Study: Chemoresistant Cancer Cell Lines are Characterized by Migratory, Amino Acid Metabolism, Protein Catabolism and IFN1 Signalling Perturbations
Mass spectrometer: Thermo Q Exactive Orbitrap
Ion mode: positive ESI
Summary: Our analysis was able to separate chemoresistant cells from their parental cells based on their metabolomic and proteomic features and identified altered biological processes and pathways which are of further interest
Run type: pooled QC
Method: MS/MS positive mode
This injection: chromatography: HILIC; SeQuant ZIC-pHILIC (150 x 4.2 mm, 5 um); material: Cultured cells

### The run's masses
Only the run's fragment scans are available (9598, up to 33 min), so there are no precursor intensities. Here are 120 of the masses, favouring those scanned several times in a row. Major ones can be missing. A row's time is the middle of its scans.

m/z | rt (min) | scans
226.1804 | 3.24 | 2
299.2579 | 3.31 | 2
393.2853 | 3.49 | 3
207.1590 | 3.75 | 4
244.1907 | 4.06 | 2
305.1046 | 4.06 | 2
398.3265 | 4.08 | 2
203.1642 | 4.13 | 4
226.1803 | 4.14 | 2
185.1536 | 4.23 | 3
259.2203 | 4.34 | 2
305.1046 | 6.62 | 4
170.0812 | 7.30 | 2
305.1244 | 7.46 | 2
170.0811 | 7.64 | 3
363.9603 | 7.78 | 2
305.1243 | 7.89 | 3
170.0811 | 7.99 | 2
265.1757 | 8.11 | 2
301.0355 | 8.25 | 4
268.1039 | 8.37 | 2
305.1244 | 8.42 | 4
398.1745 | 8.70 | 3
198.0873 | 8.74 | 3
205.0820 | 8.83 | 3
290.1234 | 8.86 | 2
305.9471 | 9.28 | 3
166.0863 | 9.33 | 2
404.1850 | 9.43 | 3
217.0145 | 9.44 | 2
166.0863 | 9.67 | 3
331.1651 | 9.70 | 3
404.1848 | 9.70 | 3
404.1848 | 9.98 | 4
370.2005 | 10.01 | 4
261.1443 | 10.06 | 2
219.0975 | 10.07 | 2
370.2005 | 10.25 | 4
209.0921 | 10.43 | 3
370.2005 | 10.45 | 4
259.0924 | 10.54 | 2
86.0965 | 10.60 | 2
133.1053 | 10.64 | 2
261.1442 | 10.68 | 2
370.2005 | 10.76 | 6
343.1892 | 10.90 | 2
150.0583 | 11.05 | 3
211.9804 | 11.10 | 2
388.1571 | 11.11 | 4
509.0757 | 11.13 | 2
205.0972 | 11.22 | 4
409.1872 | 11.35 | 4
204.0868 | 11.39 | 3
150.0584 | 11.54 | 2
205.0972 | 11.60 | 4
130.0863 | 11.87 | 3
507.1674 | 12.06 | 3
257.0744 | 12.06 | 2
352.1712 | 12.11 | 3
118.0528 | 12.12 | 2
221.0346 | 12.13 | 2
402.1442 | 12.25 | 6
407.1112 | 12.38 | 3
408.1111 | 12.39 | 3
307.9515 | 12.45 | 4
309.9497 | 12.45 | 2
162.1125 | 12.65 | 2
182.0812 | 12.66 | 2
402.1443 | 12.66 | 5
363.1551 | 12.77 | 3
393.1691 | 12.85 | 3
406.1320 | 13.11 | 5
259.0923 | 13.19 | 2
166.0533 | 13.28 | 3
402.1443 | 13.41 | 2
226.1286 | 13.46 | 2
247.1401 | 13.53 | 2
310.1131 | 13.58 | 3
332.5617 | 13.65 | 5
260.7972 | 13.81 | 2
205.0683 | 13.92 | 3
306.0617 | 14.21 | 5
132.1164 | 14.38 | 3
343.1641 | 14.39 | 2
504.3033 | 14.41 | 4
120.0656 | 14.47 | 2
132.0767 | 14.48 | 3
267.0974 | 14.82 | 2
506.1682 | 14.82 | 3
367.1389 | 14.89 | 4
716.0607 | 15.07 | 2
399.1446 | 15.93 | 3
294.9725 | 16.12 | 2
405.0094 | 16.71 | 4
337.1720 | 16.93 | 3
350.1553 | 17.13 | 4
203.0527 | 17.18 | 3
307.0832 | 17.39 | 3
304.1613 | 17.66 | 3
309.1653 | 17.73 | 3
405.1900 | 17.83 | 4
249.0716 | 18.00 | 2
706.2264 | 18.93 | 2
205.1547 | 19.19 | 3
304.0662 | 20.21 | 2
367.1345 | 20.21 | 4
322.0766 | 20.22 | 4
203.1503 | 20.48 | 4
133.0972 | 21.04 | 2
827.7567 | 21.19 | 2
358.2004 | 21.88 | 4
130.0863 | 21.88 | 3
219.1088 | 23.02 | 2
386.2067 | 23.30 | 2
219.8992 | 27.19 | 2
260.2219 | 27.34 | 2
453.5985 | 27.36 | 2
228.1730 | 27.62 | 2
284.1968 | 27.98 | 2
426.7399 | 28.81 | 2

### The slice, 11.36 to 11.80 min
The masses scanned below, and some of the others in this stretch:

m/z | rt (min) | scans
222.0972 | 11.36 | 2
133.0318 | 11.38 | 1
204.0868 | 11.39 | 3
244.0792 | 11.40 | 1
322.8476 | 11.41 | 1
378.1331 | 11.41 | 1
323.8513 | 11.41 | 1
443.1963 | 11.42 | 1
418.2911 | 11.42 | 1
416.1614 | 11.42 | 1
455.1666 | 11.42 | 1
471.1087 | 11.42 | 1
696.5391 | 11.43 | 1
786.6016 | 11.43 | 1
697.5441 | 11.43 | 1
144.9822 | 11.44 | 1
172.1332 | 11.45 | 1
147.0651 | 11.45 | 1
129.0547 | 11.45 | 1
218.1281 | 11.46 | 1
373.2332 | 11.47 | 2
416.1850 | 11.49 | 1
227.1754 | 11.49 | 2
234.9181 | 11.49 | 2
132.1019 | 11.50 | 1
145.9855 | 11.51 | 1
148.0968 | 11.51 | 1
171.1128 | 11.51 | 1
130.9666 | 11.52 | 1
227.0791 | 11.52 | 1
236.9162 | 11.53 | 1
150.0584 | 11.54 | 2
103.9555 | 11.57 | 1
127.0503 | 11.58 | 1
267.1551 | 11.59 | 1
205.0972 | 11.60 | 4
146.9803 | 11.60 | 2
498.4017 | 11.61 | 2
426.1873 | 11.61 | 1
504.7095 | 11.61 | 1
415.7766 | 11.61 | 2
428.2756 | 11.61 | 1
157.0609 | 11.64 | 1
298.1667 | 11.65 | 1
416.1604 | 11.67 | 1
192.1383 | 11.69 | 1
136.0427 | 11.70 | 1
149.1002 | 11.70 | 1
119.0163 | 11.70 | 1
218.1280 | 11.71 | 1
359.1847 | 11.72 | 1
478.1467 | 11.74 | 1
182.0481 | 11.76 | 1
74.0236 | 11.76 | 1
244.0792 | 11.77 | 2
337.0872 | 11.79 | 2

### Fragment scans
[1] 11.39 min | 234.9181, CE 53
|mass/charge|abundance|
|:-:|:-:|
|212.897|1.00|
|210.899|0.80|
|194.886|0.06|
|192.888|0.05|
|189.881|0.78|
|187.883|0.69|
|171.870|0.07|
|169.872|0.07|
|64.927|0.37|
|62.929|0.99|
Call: Likely inorganic or metal-containing ion. Estimated probability 0.80.

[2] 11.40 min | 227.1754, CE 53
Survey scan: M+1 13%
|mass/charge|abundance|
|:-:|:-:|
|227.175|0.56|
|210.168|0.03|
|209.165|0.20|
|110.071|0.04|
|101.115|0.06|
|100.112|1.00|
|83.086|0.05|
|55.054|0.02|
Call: The ion is C12H23N2O2+. Estimated probability 1.00.
Assigned peaks:
  83.086: C6H11+
  100.112: C6H14N+
  209.165: C12H21N2O+ (loss of H2O)
  227.175: C12H23N2O2+ (precursor)

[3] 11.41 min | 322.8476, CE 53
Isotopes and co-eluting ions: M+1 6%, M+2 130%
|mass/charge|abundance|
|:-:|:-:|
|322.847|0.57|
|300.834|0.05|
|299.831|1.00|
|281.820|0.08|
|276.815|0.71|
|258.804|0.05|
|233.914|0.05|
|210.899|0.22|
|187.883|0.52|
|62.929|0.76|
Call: Likely inorganic or metal-containing ion. Estimated probability 0.80.

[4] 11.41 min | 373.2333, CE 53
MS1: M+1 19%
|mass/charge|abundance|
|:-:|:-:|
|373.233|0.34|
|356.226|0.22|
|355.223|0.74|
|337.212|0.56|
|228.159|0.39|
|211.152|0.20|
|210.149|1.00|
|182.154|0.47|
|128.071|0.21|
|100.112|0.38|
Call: The ion is C18H33N2O6+. Estimated probability 0.98.
Assigned peaks:
  100.112: C6H14N+
  128.071: C6H10NO2+
  182.154: C11H20NO+
  210.149: C12H20NO2+
  228.159: C12H22NO3+
  337.212: C18H29N2O4+ (loss of 2 H2O)
  355.223: C18H31N2O5+ (loss of H2O)
  373.233: C18H33N2O6+ (precursor)

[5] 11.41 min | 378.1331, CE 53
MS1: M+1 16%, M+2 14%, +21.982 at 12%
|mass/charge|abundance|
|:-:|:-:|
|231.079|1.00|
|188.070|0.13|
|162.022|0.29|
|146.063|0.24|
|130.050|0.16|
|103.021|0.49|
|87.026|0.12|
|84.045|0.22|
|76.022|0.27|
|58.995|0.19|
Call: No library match. Ranked ion formulas (unconfirmed): C14H24N3O7S+, score 0.73. Top candidate: [M+H]+ of C14H23N3O7S. If C14H24N3O7S+: fragment formulas: 231.079 C9H15N2O3S+, 188.070 C11H10NO2+, 162.022 C5H8NO3S+, 146.063 C6H12NOS+, 130.050 C5H8NO3+, 103.021 C4H7OS+, 87.026 C4H7S+, 84.045 C4H6NO+, 76.022 C2H6NS+, 58.995 C2H3S+.

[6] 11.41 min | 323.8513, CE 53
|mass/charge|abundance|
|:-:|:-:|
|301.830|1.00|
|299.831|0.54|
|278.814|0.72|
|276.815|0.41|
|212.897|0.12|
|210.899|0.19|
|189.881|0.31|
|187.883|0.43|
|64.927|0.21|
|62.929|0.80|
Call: Likely inorganic or metal-containing ion. Estimated probability 0.80.

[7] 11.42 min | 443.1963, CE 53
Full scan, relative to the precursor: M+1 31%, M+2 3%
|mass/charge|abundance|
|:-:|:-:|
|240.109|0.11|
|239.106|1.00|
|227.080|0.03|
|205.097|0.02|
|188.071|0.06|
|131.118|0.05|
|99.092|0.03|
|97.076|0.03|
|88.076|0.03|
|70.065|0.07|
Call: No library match. No formula scored well. Small ions: 131.118 C6H15N2O+, 70.065 C4H8N+.

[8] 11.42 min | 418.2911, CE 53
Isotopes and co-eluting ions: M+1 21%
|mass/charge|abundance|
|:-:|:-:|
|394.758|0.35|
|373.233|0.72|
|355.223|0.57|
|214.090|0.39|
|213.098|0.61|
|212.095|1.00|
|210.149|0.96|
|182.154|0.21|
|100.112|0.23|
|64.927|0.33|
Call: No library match. Ranked ion formulas (unconfirmed): C20H40N3O6+, score 0.17. Neutral losses: C2H7N to 373.233. Small ions: 100.112 C6H14N+.

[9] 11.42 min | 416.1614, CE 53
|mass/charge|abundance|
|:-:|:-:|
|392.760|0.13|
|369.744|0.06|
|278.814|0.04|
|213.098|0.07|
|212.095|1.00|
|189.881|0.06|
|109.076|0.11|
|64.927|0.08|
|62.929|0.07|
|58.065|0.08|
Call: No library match. No formula scored well. Small ions: 109.076 C6H9N2+, 58.065 C3H8N+. The spectrum may be mixed.

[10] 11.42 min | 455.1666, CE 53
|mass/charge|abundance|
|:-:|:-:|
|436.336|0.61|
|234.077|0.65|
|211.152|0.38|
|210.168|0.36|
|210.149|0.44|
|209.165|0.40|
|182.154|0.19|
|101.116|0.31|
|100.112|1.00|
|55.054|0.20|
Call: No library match. No formula scored well. Small ions: 100.112 C6H14N+, 55.054 C4H7+. The spectrum may be mixed.

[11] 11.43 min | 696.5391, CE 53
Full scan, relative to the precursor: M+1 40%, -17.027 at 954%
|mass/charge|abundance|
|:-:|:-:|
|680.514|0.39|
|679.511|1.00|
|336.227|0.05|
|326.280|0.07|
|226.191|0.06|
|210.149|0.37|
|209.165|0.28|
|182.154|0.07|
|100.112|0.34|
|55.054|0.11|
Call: Tentatively O=C1CCCCC(=O)NCCCCCCNC(=O)CCCCC(=O)NCCCCCCNC(=O)CCCCC(=O)NCCCCCCN1 or a related isomer (C36H66N6O6, [M+NH4]+). Estimated probability 0.51.
Ranked candidates for C36H66N6O6 [M+NH4]+:
  O=C1CCCCC(=O)NCCCCCCNC(=O)CCCCC(=O)NCCCCCCNC(=O)CCCCC(=O)NCCCCCCN1 (36%)
  none of these (64%)
Assigned peaks:
  55.054: C4H7+
  100.112: C6H14N+
  182.154: C11H20NO+
  209.165: C12H21N2O+
  210.149: C12H20NO2+
  226.191: C12H24N3O+
  326.280: C18H36N3O2+
  679.511: C36H67N6O6+ (loss of NH3)

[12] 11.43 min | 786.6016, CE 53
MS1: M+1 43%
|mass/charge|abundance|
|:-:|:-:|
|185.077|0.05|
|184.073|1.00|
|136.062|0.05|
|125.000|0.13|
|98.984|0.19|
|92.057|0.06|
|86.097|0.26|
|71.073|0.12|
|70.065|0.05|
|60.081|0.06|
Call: Lipid: PC 36:2 (C44H84NO8P, [M+H]+).
Assigned peaks:
  60.081: C3H10N+
  70.065: C4H8N+
  86.097: C5H12N+
  98.984: H4O4P+
  125.000: C2H6O4P+
  184.073: C5H15NO4P+

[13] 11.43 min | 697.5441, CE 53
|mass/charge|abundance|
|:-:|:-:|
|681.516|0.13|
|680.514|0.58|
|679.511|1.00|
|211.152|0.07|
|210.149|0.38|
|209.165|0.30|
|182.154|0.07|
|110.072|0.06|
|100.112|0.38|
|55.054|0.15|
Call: Tentatively O=C1CCCCC(=O)NCCCCCCNC(=O)CCCCC(=O)NCCCCCCNC(=O)CCCCC(=O)NCCCCCCN1 (C36H66N6O6, [M+NH4]+). The selected precursor is its M+1 isotope peak. Estimated probability 0.52. The spectrum may be mixed.

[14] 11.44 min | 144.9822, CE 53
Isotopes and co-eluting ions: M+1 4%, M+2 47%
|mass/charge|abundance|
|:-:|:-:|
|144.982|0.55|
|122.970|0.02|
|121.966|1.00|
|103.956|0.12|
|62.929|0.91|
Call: Likely inorganic or metal-containing ion. Estimated probability 0.80.

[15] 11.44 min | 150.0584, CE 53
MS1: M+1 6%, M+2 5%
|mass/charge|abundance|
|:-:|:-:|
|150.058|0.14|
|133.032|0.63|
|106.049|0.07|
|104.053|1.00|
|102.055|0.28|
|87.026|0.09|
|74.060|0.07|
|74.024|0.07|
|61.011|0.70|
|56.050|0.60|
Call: Neutral formula C5H11NO2S ([M+H]+); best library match Methionine, SMILES CSCCC(N)C(=O)O. Compound class: Organic acids and derivatives / Carboxylic acids and derivatives.
Assigned peaks:
  56.050: C3H6N+ (loss of C2H6O2S)
  61.011: C2H5S+ (loss of C3H7NO2)
  74.024: C2H4NO2+ (loss of C3H8S)
  74.060: C3H8NO+ (loss of C2H4OS)
  87.026: C4H7S+ (loss of CH5NO2)
  102.055: C4H8NO2+ (loss of CH4S)
  104.053: C4H10NS+ (loss of CH2O2)
  133.032: C5H9O2S+ (loss of NH3)
  150.058: C5H12NO2S+ (precursor)

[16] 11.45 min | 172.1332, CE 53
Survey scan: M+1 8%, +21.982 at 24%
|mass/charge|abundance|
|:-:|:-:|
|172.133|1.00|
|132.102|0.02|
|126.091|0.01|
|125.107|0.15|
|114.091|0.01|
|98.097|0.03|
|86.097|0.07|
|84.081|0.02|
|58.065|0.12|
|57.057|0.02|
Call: Likely formula C9H17NO2 ([M+H]+, ion C9H18NO2+). Estimated probability 0.82.
Assigned peaks:
  58.065: C3H8N+
  84.081: C5H10N+ (loss of C4H8O2)
  86.097: C5H12N+ (loss of C4H6O2)
  98.097: C6H12N+ (loss of C3H6O2)
  114.091: C6H12NO+ (loss of C3H6O)
  126.091: C7H12NO+ (loss of C2H6O)
  132.102: C6H14NO2+ (loss of C3H4)
  172.133: C9H18NO2+ (precursor)

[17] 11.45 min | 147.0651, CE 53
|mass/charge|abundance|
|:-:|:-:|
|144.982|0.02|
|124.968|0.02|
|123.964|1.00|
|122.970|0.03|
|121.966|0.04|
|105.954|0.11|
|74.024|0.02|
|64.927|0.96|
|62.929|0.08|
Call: The ion is C6H11O4+. Some main peaks are unassigned, so the spectrum may be mixed. The spectrum may be mixed.

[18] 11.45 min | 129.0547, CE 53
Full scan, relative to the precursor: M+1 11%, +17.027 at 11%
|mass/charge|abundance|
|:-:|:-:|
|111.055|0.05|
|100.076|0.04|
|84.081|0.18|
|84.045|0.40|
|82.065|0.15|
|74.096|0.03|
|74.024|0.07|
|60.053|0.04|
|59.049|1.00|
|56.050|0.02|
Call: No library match. No formula scored well. Small ions: 84.045 C4H6NO+, 74.024 C2H4NO2+, 59.049 C3H7O+.

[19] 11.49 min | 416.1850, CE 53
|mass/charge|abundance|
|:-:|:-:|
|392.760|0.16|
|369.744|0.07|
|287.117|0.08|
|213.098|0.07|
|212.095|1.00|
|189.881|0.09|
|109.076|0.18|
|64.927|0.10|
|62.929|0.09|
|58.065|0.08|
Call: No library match. Ranked ion formulas (unconfirmed): C18H30N3O6S+, score 0.14. Small ions: 109.076 C6H9N2+, 58.065 C3H8N+. The spectrum may be mixed.

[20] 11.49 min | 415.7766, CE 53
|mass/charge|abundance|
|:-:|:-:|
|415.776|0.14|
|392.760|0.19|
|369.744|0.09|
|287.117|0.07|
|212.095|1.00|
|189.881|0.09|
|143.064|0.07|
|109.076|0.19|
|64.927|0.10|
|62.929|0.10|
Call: Likely inorganic or metal-containing ion. Estimated probability 0.80. The spectrum may be mixed.

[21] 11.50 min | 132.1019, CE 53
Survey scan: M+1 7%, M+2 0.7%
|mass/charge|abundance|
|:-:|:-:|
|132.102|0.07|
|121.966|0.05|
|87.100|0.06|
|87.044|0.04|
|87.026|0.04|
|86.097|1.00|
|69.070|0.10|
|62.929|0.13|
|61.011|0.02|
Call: Likely formula C6H13NO2 ([M+H]+, ion C6H14NO2+). Estimated probability 0.98. Class: Carboxylic acids and derivatives.
Ranked candidates for C6H13NO2 [M+H]+:
  Leucine, CC(C)CC(N)C(=O)O (10%)
  Isoleucine, CCC(C)C(N)C(=O)O (10%)
  none of these (80%)
Assigned peaks:
  69.070: C5H9+ (loss of CH5NO2)
  86.097: C5H12N+ (loss of CH2O2)
  87.044: C4H7O2+ (loss of C2H7N)
  132.102: C6H14NO2+ (precursor)

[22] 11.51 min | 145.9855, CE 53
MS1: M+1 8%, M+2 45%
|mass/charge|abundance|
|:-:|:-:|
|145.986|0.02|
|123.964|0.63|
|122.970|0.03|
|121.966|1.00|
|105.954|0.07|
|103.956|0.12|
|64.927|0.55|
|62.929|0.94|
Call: Likely inorganic or metal-containing ion. Estimated probability 0.80.

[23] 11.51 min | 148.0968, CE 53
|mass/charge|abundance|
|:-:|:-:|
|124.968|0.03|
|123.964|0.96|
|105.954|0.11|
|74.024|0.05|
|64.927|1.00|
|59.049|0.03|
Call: Best ion formula, uncertain: C6H14NO3+. This spectrum alone may not be enough to confirm it. Some main peaks are unassigned, so the spectrum may be mixed. The spectrum may be mixed.

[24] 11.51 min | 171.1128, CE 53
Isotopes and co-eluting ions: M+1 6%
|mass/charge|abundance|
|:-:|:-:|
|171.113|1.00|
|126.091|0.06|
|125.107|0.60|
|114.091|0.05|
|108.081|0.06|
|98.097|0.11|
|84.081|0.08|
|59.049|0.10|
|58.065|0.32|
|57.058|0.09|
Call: Likely formula C8H14N2O2 ([M+H]+, ion C8H15N2O2+). Estimated probability 0.87. Class: Carboxylic acids and derivatives.
Ranked candidates for C8H14N2O2 [M+H]+:
  2-methyl-5-propan-2-yl-2,5-dihydropyrazine-3,6-diol, CC1N=C(O)C(C(C)C)N=C1O (6%)
  2-(3-cyanopropylamino)-2-methylpropanoic acid, CC(C)(NCCCC#N)C(=O)O (6%)
  none of these (88%)
Assigned peaks:
  58.065: C3H8N+
  59.049: C3H7O+
  84.081: C5H10N+ (loss of C3H5NO2)
  98.097: C6H12N+ (loss of C2H3NO2)
  108.081: C7H10N+ (loss of CH5NO2)
  114.091: C6H12NO+ (loss of C2H3NO)
  125.107: C7H13N2+ (loss of CH2O2)
  126.091: C7H12NO+ (loss of CH3NO)
  171.113: C8H15N2O2+ (precursor)

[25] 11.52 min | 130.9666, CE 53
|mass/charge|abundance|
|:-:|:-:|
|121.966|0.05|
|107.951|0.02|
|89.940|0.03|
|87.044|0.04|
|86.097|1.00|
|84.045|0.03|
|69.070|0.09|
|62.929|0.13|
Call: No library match. No formula scored well.

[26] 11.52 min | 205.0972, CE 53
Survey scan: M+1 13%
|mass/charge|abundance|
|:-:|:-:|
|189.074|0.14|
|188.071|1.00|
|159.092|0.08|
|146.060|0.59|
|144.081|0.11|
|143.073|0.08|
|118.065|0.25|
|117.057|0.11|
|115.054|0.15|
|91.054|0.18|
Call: Putatively Tryptophan (C11H12N2O2, [M+H]+): NC(Cc1c[nH]c2ccccc12)C(=O)O.
Assigned peaks:
  91.054: C7H7+
  115.054: C9H7+ (loss of C2H6N2O2)
  117.057: C8H7N+•
  118.065: C8H8N+ (*c1c[nH]c2ccccc12)
  144.081: C10H10N+ (loss of CH3NO2)
  146.060: C9H8NO+ (loss of C2H5NO)
  159.092: C10H11N2+ tryptophan immonium
  188.071: C11H10NO2+ (loss of NH3)

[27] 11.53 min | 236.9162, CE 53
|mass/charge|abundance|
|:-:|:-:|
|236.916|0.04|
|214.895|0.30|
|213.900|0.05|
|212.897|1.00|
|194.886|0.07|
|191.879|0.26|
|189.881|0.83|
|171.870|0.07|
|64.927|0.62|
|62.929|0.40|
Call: Likely inorganic or metal-containing ion. Estimated probability 0.80.

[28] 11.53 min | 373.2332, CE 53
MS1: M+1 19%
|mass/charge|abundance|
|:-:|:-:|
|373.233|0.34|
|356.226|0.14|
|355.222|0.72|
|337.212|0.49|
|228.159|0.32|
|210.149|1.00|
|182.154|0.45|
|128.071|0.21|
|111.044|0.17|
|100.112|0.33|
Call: The ion is C18H33N2O6+. Estimated probability 0.98.
Assigned peaks:
  100.112: C6H14N+
  111.044: C6H7O2+
  128.071: C6H10NO2+
  182.154: C11H20NO+
  210.149: C12H20NO2+
  228.159: C12H22NO3+
  337.212: C18H29N2O4+ (loss of 2 H2O)
  355.222: C18H31N2O5+ (loss of H2O)
  373.233: C18H33N2O6+ (precursor)

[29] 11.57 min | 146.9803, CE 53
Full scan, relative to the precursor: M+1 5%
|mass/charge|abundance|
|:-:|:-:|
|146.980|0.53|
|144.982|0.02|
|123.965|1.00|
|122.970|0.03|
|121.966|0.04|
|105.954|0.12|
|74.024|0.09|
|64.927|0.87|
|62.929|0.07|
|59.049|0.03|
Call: Likely inorganic or metal-containing ion. Estimated probability 0.80.

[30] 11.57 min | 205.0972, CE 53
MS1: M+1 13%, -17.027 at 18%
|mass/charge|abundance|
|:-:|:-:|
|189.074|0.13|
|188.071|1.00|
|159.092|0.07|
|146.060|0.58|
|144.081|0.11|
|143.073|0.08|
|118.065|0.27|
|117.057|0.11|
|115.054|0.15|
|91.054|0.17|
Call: [M+H]+, C11H12N2O2, NC(Cc1c[nH]c2ccccc12)C(=O)O, Tryptophan [level 2]. Belongs to Indoles and derivatives.
Assigned peaks:
  91.054: C7H7+
  115.054: C9H7+ (loss of C2H6N2O2)
  117.057: C8H7N+•
  118.065: C8H8N+ (*c1c[nH]c2ccccc12)
  144.081: C10H10N+ (loss of CH3NO2)
  146.060: C9H8NO+ (loss of C2H5NO)
  159.092: C10H11N2+ tryptophan immonium
  188.071: C11H10NO2+ (loss of NH3)

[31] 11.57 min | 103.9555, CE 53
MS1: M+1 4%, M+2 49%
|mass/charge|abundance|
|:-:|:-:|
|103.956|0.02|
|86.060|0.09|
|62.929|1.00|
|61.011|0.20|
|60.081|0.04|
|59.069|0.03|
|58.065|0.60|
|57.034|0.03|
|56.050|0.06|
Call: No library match. No formula scored well.

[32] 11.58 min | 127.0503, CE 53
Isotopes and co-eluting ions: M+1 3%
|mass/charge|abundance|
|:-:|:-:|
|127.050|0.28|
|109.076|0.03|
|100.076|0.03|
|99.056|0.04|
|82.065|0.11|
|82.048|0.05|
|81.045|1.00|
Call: Likely formula C5H6N2O2 ([M+H]+, ion C5H7N2O2+). Estimated probability 0.99. Class: Azoles.
Ranked candidates for C5H6N2O2 [M+H]+:
  4-imidazoleacetic acid, O=C(O)Cc1cnc[nH]1 (26%)
  none of these (74%)
Assigned peaks:
  81.045: C4H5N2+ (loss of CH2O2)
  127.050: C5H7N2O2+ (precursor)

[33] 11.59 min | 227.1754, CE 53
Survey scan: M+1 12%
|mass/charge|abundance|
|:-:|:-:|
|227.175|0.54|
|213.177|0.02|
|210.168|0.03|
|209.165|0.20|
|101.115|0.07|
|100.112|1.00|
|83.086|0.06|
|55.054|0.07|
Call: The ion is C12H23N2O2+. Estimated probability 1.00.
Assigned peaks:
  55.054: C4H7+
  83.086: C6H11+
  100.112: C6H14N+
  209.165: C12H21N2O+ (loss of H2O)
  227.175: C12H23N2O2+ (precursor)

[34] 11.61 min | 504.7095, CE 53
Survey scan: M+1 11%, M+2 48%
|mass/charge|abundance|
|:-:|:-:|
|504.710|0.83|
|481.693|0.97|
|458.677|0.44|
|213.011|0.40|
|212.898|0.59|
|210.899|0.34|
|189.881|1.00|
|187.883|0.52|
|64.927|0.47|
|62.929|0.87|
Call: Likely inorganic or metal-containing ion. Estimated probability 0.80.

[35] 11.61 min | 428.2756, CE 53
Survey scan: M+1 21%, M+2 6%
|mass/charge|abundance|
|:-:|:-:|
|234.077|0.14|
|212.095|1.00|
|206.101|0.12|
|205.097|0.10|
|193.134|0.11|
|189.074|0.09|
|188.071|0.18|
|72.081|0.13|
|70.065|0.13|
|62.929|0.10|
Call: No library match. Ranked ion formulas (unconfirmed): C21H38N3O6+, score 0.52. Top candidate: [M+H]+ of C21H37N3O6. If C21H38N3O6+: fragment formulas: 234.077 C12H12NO4+, 205.097 C11H13N2O2+, 193.134 C11H17N2O+, 188.071 C11H10NO2+, 72.081 C4H10N+, 70.065 C4H8N+.

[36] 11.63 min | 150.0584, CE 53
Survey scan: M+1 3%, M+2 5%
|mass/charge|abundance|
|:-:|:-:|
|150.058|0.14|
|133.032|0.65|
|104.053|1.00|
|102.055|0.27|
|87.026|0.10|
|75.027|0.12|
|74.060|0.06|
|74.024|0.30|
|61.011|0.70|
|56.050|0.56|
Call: Methionine, C5H11NO2S, [M+H]+, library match (level 2). SMILES C(=O)(O)C(N)CCSC.
Assigned peaks:
  56.050: C3H6N+ (loss of C2H6O2S)
  61.011: C2H5S+ (loss of C3H7NO2)
  74.024: C2H4NO2+ (loss of C3H8S)
  74.060: C3H8NO+ (loss of C2H4OS)
  87.026: C4H7S+ (loss of CH5NO2)
  102.055: C4H8NO2+ (loss of CH4S)
  104.053: C4H10NS+ (loss of CH2O2)
  133.032: C5H9O2S+ (loss of NH3)
  150.058: C5H12NO2S+ (precursor)

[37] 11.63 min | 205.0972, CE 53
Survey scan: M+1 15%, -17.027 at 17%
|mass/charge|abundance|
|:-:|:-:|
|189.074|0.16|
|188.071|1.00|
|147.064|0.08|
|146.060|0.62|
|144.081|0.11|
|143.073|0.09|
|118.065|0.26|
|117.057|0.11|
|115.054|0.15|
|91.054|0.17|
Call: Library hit: Tryptophan; C11H12N2O2; [M+H]+; NC(Cc1c[nH]c2ccccc12)C(=O)O.
Assigned peaks:
  91.054: C7H7+
  115.054: C9H7+ (loss of C2H6N2O2)
  117.057: C8H7N+•
  118.065: C8H8N+ (*c1c[nH]c2ccccc12)
  144.081: C10H10N+ (loss of CH3NO2)
  146.060: C9H8NO+ (loss of C2H5NO)
  188.071: C11H10NO2+ (loss of NH3)

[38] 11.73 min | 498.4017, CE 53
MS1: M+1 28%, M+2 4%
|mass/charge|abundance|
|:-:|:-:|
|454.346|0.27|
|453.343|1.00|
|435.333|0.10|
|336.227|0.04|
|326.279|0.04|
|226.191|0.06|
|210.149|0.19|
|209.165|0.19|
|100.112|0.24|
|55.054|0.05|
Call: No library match. No formula scored well. Neutral losses: C2H7N to 453.343. Small ions: 100.112 C6H14N+, 55.054 C4H7+.

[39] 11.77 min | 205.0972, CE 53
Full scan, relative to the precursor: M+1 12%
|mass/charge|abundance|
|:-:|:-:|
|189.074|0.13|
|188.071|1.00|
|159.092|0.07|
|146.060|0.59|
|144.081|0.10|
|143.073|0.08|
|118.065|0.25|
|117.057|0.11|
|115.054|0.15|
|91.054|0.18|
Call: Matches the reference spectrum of Tryptophan. Formula C11H12N2O2, ion [M+H]+, structure NC(Cc1c[nH]c2ccccc12)C(=O)O.
Assigned peaks:
  91.054: C7H7+
  115.054: C9H7+ (loss of C2H6N2O2)
  117.057: C8H7N+•
  118.065: C8H8N+ (*c1c[nH]c2ccccc12)
  144.081: C10H10N+ (loss of CH3NO2)
  146.060: C9H8NO+ (loss of C2H5NO)
  159.092: C10H11N2+ tryptophan immonium
  188.071: C11H10NO2+ (loss of NH3)

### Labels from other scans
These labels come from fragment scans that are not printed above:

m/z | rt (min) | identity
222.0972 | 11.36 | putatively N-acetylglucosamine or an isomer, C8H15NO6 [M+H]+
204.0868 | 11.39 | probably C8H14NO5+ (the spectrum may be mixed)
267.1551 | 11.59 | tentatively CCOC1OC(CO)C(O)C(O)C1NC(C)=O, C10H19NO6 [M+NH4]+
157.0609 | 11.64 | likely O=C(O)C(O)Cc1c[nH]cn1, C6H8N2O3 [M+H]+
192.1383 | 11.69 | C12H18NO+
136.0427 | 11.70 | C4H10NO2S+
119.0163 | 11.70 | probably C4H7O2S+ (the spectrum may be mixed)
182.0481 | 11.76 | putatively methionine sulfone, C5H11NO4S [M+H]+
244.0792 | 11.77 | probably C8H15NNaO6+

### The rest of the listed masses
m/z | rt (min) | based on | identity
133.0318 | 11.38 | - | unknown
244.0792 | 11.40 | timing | probably [M+Na]+ of the molecule that gives 222.0972 (putatively N-acetylglucosamine or an isomer)
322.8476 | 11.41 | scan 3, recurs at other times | probably an inorganic or metal-containing ion (perhaps background, or a peak's tail)
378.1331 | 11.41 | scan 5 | unknown
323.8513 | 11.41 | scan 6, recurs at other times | probably an inorganic or metal-containing ion (perhaps background, or a peak's tail)
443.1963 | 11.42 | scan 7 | unknown
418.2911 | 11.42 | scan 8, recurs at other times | unknown (perhaps background, or a peak's tail)
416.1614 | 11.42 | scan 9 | unknown
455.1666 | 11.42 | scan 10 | unknown
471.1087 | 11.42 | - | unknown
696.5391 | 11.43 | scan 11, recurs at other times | tentatively O=C1CCCCC(=O)NCCCCCCNC(=O)CCCCC(=O)NCCCCCCNC(=O)CCCCC(=O)NCCCCCCN1 or an isomer, C36H66N6O6 [M+NH4]+, usually a lab contaminant (perhaps background, or a peak's tail)
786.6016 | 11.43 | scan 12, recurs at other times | PC 36:2, C44H84NO8P [M+H]+ (perhaps background, or a peak's tail)
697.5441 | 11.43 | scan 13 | perhaps an isotope peak of C36H70N7O6+
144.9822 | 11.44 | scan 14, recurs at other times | probably an inorganic or metal-containing ion (perhaps background, or a peak's tail)
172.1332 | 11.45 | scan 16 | probably C9H17NO2 [M+H]+
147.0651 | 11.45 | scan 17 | probably C6H11O4+ (the spectrum may be mixed)
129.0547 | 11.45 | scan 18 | unknown
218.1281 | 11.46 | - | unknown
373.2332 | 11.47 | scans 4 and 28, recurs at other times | C18H33N2O6+ (perhaps background, or a peak's tail)
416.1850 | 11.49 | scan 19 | unknown
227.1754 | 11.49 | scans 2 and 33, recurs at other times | C12H23N2O2+ (perhaps background, or a peak's tail)
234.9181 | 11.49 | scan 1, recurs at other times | probably an inorganic or metal-containing ion (perhaps background, or a peak's tail)
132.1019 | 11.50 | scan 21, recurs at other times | probably C6H13NO2 [M+H]+ (perhaps background, or a peak's tail)
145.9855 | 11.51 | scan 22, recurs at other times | probably an inorganic or metal-containing ion (perhaps background, or a peak's tail)
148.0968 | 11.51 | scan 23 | tentatively C6H14NO3+ (the spectrum may be mixed)
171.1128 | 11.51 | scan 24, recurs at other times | probably C8H14N2O2 [M+H]+ (perhaps background, or a peak's tail)
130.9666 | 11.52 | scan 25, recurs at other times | unknown (perhaps background, or a peak's tail)
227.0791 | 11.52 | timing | probably [M+Na]+ of the molecule that gives 205.0972 (putatively Tryptophan)
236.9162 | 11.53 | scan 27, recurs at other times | probably an inorganic or metal-containing ion (perhaps background, or a peak's tail)
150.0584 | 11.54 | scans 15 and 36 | putatively Methionine, C5H11NO2S [M+H]+
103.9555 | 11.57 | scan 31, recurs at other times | unknown (perhaps background, or a peak's tail)
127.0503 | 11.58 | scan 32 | probably C5H6N2O2 [M+H]+
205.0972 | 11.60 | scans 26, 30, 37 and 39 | putatively Tryptophan, C11H12N2O2 [M+H]+
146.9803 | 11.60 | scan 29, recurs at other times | probably an inorganic or metal-containing ion (perhaps background, or a peak's tail)
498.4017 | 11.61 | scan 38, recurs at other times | unknown (perhaps background, or a peak's tail)
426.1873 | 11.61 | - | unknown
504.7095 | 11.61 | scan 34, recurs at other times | probably an inorganic or metal-containing ion (perhaps background, or a peak's tail)
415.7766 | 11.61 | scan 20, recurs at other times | probably an inorganic or metal-containing ion (perhaps background, or a peak's tail)
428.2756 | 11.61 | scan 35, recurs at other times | unknown (perhaps background, or a peak's tail)
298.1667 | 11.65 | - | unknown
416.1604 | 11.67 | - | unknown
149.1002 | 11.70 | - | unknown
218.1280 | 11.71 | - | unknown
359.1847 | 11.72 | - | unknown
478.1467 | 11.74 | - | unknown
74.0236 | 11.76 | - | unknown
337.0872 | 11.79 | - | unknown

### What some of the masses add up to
- At 11.36 min, 2 masses probably come from one molecule, putatively N-acetylglucosamine or an isomer (C8H15NO6): 222.0972 [M+H]+ and 244.0792 [M+Na]+.
- At 11.60 min, 2 masses probably come from one molecule, putatively Tryptophan (C11H12N2O2): 205.0972 [M+H]+ and 227.0791 [M+Na]+.